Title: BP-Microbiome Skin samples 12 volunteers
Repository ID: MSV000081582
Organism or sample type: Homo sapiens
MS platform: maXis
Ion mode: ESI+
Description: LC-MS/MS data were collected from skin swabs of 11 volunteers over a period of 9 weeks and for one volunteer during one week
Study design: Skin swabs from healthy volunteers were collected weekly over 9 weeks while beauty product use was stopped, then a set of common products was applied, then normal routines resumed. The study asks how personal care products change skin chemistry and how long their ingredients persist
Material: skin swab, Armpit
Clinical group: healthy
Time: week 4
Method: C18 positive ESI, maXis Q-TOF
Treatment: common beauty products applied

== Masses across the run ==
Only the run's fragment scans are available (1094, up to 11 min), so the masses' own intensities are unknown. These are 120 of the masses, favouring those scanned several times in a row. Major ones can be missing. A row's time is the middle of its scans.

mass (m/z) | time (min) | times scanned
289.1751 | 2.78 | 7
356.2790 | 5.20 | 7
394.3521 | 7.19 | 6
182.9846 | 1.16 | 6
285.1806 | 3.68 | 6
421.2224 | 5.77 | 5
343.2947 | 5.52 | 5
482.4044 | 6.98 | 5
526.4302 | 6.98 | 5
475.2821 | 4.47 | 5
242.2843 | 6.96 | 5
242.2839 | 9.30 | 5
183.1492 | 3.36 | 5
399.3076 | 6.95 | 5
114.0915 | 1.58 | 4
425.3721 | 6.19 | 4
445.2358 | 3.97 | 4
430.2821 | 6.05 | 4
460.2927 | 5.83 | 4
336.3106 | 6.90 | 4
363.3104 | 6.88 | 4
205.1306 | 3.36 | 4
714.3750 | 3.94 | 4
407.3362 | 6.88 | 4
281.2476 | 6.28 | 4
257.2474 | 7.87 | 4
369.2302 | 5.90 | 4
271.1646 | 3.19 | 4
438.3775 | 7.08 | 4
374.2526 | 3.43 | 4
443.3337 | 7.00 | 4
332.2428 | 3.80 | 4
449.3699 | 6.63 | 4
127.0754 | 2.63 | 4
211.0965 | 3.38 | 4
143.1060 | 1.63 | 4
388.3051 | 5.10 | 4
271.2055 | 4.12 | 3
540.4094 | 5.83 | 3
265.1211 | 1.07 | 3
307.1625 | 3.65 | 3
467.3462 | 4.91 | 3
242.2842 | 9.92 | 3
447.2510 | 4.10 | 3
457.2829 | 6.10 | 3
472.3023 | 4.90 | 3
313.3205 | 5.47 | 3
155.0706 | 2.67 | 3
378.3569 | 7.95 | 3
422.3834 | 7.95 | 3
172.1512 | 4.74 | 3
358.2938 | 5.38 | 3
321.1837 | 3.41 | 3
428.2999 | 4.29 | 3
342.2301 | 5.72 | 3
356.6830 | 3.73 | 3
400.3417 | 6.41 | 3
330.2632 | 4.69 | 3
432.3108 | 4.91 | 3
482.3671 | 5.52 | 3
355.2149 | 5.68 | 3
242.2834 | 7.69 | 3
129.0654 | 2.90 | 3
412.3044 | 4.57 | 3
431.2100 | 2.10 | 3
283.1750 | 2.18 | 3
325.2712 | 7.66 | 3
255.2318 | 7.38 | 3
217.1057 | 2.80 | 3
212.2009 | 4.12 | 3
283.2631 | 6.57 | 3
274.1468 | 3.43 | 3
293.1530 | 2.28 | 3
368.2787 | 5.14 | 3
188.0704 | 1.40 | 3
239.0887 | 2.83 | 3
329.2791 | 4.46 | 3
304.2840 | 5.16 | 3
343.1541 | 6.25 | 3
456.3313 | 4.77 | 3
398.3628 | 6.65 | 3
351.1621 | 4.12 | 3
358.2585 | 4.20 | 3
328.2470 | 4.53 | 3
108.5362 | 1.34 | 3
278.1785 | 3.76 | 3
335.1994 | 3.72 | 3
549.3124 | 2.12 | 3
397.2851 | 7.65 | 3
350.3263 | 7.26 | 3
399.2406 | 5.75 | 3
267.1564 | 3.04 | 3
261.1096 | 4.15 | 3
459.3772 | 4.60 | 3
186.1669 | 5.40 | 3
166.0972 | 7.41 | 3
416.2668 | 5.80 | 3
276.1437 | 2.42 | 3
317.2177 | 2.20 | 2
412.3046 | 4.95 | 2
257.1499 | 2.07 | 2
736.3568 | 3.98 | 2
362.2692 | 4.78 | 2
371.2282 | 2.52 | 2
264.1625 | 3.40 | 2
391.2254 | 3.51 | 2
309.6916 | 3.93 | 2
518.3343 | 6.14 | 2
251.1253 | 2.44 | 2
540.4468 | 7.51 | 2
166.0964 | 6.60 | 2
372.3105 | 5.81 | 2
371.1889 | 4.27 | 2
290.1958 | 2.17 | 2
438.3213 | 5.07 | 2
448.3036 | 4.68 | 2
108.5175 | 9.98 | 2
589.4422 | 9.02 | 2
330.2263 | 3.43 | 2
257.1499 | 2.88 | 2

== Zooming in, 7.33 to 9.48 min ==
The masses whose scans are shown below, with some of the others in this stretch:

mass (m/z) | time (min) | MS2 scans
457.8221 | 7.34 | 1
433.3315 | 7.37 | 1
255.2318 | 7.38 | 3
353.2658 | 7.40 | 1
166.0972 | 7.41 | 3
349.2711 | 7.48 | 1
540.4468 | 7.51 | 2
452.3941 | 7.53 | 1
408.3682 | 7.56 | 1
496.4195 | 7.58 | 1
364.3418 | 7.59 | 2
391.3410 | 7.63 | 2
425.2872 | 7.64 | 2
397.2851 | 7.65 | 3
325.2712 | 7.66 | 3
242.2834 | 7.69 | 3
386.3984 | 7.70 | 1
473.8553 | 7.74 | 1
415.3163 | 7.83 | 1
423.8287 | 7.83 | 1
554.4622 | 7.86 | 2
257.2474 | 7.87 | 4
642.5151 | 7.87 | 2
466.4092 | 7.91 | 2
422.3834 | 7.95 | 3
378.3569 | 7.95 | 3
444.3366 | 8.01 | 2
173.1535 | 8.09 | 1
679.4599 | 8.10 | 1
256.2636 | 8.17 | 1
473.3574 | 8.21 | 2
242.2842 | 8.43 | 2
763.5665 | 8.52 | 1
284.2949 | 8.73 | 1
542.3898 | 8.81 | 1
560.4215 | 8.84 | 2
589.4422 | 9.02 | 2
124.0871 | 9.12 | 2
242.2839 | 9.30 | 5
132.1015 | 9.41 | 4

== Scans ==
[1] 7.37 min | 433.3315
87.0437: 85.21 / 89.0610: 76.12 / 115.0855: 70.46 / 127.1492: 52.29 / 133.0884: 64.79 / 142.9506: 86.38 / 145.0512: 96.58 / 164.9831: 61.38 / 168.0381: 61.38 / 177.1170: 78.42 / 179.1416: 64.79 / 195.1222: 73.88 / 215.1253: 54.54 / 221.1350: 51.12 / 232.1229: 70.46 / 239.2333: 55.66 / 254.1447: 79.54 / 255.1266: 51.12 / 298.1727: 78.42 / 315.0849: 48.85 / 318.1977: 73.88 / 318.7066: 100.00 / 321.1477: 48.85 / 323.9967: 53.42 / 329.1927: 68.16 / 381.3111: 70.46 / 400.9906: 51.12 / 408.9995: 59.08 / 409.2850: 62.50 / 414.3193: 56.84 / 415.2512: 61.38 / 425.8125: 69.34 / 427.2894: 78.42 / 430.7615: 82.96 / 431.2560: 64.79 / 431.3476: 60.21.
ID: Best ion formula, uncertain: C27H45O4+. The call may need more than this one scan. Much of the strong signal is not assigned to this ion.

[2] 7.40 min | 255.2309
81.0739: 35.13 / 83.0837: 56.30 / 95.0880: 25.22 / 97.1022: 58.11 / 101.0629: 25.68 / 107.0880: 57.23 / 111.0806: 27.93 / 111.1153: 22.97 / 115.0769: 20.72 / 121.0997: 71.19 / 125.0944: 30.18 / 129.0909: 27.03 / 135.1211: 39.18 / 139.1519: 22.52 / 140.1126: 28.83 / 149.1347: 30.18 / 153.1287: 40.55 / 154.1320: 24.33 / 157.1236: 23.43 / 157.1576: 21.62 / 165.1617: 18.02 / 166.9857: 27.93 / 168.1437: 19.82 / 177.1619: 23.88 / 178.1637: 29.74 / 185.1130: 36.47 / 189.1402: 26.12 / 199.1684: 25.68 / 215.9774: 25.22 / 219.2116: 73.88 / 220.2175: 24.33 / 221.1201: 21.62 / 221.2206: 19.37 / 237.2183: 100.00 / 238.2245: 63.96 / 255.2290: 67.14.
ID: Composition C16H31O2+; not identified further. Much of the strong signal is not assigned to this ion.

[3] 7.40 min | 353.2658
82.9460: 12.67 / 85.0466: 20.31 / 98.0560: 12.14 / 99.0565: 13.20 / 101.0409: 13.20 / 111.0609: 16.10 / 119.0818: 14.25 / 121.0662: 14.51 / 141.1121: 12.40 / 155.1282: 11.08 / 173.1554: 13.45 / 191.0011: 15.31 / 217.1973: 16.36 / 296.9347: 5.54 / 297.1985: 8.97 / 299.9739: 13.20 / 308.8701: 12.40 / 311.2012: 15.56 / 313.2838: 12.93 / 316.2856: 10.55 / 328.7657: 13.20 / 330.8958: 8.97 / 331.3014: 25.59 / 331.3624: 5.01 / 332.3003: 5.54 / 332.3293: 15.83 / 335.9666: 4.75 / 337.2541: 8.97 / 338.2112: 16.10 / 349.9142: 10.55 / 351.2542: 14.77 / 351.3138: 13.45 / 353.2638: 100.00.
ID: Composition C19H38NaO4+; not identified further. This ion alone may not settle the call. Much of the strong signal is not assigned to this ion.

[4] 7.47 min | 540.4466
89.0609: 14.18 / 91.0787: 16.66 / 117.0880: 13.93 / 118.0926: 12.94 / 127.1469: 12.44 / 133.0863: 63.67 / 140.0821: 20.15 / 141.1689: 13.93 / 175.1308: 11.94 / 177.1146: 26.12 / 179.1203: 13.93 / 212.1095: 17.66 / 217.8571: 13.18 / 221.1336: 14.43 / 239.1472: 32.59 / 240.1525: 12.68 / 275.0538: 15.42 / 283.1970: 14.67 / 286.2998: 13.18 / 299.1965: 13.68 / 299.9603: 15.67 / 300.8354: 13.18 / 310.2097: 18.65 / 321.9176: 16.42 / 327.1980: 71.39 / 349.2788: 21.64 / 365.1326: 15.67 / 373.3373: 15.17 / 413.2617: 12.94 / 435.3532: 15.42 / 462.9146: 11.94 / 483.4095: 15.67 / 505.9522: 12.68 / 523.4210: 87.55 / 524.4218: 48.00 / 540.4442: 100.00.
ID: Best ion formula, uncertain: C28H62NO8+.

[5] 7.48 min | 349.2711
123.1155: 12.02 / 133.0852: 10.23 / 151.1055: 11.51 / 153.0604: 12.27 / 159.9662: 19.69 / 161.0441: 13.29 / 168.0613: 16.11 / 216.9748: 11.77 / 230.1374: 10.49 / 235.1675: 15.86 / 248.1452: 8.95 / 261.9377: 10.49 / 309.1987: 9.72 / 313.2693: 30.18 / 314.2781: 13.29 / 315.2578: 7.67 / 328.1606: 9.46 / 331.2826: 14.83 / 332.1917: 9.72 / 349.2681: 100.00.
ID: Best ion formula, uncertain: C20H38NaO3+. This ion alone may not settle the call.

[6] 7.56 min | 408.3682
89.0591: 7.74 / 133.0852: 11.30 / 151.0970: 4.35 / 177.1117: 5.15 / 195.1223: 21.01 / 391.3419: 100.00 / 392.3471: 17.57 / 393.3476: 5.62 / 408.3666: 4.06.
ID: Tentatively 2-[2-[2-(2-tetradecoxyethoxy)ethoxy]ethoxy]ethanol, CCCCCCCCCCCCCCOCCOCCOCCOCCO or a related isomer (C22H46O5, [M+NH4]+).
Assigned peaks: 408.3666 C22H50NO5+ precursor; 391.3419 C22H47O5+ loss of NH3; 195.1223 C8H19O5+; 151.0970 C6H15O4+

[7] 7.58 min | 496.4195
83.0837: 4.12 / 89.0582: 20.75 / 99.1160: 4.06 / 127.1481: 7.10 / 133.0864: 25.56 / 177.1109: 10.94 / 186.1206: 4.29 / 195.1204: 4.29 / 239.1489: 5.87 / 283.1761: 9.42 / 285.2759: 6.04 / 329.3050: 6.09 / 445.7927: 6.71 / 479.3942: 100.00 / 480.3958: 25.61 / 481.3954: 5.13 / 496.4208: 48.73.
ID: Tentatively 3,6,9,12,15,18-Hexaoxadotriacontan-1-ol, CCCCCCCCCCCCCCOCCOCCOCCOCCOCCOCCO or a related isomer (C26H54O7, [M+NH4]+).
Assigned peaks: 496.4208 C26H58NO7+ precursor; 479.3942 C26H55O7+ loss of NH3; 283.1761 C12H27O7+; 239.1489 C10H23O6+; 127.1481 C9H19+; 99.1160 C7H15+

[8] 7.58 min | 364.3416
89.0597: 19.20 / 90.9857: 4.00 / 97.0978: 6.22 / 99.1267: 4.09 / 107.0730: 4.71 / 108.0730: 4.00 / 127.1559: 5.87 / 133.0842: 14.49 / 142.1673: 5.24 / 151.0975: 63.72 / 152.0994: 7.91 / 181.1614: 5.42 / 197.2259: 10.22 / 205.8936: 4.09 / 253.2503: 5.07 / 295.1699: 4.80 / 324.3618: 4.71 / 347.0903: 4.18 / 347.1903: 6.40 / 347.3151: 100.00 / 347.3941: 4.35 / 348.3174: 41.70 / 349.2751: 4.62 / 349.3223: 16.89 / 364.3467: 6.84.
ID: Best ion formula, uncertain: C20H46NO4+. This scan alone may not settle the call.
Assigned peaks: 347.3151 C20H43O4+ loss of NH3; 253.2503 C17H33O+; 197.2259 C14H29+; 151.0975 C6H15O4+
Possible structures for C20H42O4 [M+NH4]+ (probability): 2-[2-(2-tetradecoxyethoxy)ethoxy]ethanol, CCCCCCCCCCCCCCOCCOCCOCCO, p=24%; other, p=76%

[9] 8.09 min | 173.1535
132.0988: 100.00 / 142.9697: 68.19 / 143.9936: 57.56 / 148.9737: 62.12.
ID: Best ion formula, uncertain: C10H21O2+.

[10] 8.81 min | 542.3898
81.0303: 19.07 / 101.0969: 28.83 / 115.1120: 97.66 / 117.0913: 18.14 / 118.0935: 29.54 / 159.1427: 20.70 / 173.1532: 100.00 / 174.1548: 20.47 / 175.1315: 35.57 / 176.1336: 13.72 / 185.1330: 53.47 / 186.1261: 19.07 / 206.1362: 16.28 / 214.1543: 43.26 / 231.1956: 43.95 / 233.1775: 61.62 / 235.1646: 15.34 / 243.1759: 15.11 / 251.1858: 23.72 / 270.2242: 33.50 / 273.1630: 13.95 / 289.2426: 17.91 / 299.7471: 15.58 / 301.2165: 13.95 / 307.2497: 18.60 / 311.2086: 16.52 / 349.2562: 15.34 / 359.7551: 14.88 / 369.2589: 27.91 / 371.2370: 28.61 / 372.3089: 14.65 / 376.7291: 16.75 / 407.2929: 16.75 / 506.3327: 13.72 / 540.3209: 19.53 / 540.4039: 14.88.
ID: Small ions: 101.0969 C6H13O+.

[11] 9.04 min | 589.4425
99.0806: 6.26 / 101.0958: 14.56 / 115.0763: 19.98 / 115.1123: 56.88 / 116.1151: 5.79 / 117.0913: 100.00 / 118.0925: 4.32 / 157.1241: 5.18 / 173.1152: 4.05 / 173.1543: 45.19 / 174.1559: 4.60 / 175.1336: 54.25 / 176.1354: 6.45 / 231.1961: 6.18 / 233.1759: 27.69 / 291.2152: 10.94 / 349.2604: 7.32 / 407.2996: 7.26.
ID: Small ions: 115.0763 C6H11O2+. Formula candidates: C31H61N2O8+ 0.19.

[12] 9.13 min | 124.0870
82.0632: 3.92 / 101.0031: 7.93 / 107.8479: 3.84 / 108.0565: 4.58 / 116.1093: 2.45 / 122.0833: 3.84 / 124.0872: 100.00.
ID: Best ion formula, uncertain: C6H10N3+.

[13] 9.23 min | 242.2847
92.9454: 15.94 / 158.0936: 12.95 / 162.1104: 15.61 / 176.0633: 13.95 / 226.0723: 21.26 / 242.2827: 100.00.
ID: Best ion formula, uncertain: C16H36N+.

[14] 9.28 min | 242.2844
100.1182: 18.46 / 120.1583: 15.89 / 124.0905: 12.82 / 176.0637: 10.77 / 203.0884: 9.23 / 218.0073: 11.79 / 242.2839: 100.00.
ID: Best ion formula, uncertain: C16H36N+.

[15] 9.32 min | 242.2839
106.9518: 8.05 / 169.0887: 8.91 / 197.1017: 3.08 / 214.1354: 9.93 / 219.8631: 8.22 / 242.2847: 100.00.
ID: Best ion formula, uncertain: C16H36N+.

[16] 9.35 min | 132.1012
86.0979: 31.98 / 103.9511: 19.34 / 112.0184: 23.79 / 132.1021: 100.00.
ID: Composition C6H14NO2+; not identified further. This scan alone may not settle the call.

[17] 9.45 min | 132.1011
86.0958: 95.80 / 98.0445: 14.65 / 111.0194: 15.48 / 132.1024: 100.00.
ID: Ion C6H14NO2+, likely [M+H]+ of C6H13NO2; structure open.
Assigned peaks: 132.1024 C6H14NO2+ precursor; 86.0958 C5H12N+ loss of CH2O2
Possible structures for C6H13NO2 [M+H]+ (probability): Isoleucine, CCC(C)C(N)C(=O)O, p=26%; Leucine, CC(C)CC(N)C(=O)O, p=4%; other, p=70%

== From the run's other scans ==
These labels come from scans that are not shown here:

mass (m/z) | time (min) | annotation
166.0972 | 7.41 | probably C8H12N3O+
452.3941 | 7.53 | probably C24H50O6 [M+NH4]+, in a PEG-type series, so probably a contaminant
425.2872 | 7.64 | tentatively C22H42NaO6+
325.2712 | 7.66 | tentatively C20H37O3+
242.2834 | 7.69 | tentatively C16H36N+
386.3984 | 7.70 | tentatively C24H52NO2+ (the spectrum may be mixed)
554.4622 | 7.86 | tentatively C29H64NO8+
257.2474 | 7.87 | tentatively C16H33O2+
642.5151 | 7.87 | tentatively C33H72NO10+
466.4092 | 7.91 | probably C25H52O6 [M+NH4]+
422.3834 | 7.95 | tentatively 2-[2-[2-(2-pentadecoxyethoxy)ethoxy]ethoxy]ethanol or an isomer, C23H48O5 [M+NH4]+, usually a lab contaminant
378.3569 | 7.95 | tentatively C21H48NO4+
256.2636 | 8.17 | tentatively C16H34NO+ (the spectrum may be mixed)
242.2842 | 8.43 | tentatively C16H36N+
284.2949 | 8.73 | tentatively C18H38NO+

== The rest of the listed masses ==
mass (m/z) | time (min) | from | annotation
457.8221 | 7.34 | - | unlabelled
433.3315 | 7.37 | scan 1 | tentatively C27H45O4+ (the spectrum may be mixed)
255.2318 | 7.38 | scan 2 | probably C16H31O2+ (the spectrum may be mixed)
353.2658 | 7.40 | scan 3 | probably C19H38NaO4+ (the spectrum may be mixed)
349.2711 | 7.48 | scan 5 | tentatively C20H38NaO3+
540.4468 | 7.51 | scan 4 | tentatively C28H62NO8+, in a PEG-type series, so probably a contaminant
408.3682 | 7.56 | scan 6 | tentatively 2-[2-[2-(2-tetradecoxyethoxy)ethoxy]ethoxy]ethanol or an isomer, C22H46O5 [M+NH4]+, usually a lab contaminant
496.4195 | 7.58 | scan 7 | tentatively 3,6,9,12,15,18-Hexaoxadotriacontan-1-ol or an isomer, C26H54O7 [M+NH4]+, usually a lab contaminant
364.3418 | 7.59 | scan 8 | tentatively C20H46NO4+, in a PEG-type series, so probably a contaminant
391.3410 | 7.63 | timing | probably [M+H]+ of the molecule that gives 408.3682 (C22H46O5), usually a lab contaminant
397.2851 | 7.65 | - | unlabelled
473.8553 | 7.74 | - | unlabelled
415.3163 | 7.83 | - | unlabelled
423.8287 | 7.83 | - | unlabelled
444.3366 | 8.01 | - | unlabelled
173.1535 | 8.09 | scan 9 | tentatively C10H21O2+
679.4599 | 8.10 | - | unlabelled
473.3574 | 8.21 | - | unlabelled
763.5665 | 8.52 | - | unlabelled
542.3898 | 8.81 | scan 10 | unlabelled
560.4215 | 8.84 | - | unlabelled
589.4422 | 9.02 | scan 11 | unlabelled
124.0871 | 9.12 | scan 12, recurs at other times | tentatively C6H10N3+ (perhaps background, or a peak's tail)
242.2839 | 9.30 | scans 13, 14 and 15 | tentatively C16H36N+
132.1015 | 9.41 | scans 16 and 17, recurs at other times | probably C6H13NO2 [M+H]+ (perhaps background, or a peak's tail)

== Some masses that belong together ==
- At 7.56 min, 2 masses probably come from one molecule, tentatively 2-[2-[2-(2-tetradecoxyethoxy)ethoxy]ethoxy]ethanol or an isomer (C22H46O5), usually a lab contaminant: 408.3682 [M+NH4]+ and 391.3410 [M+H]+.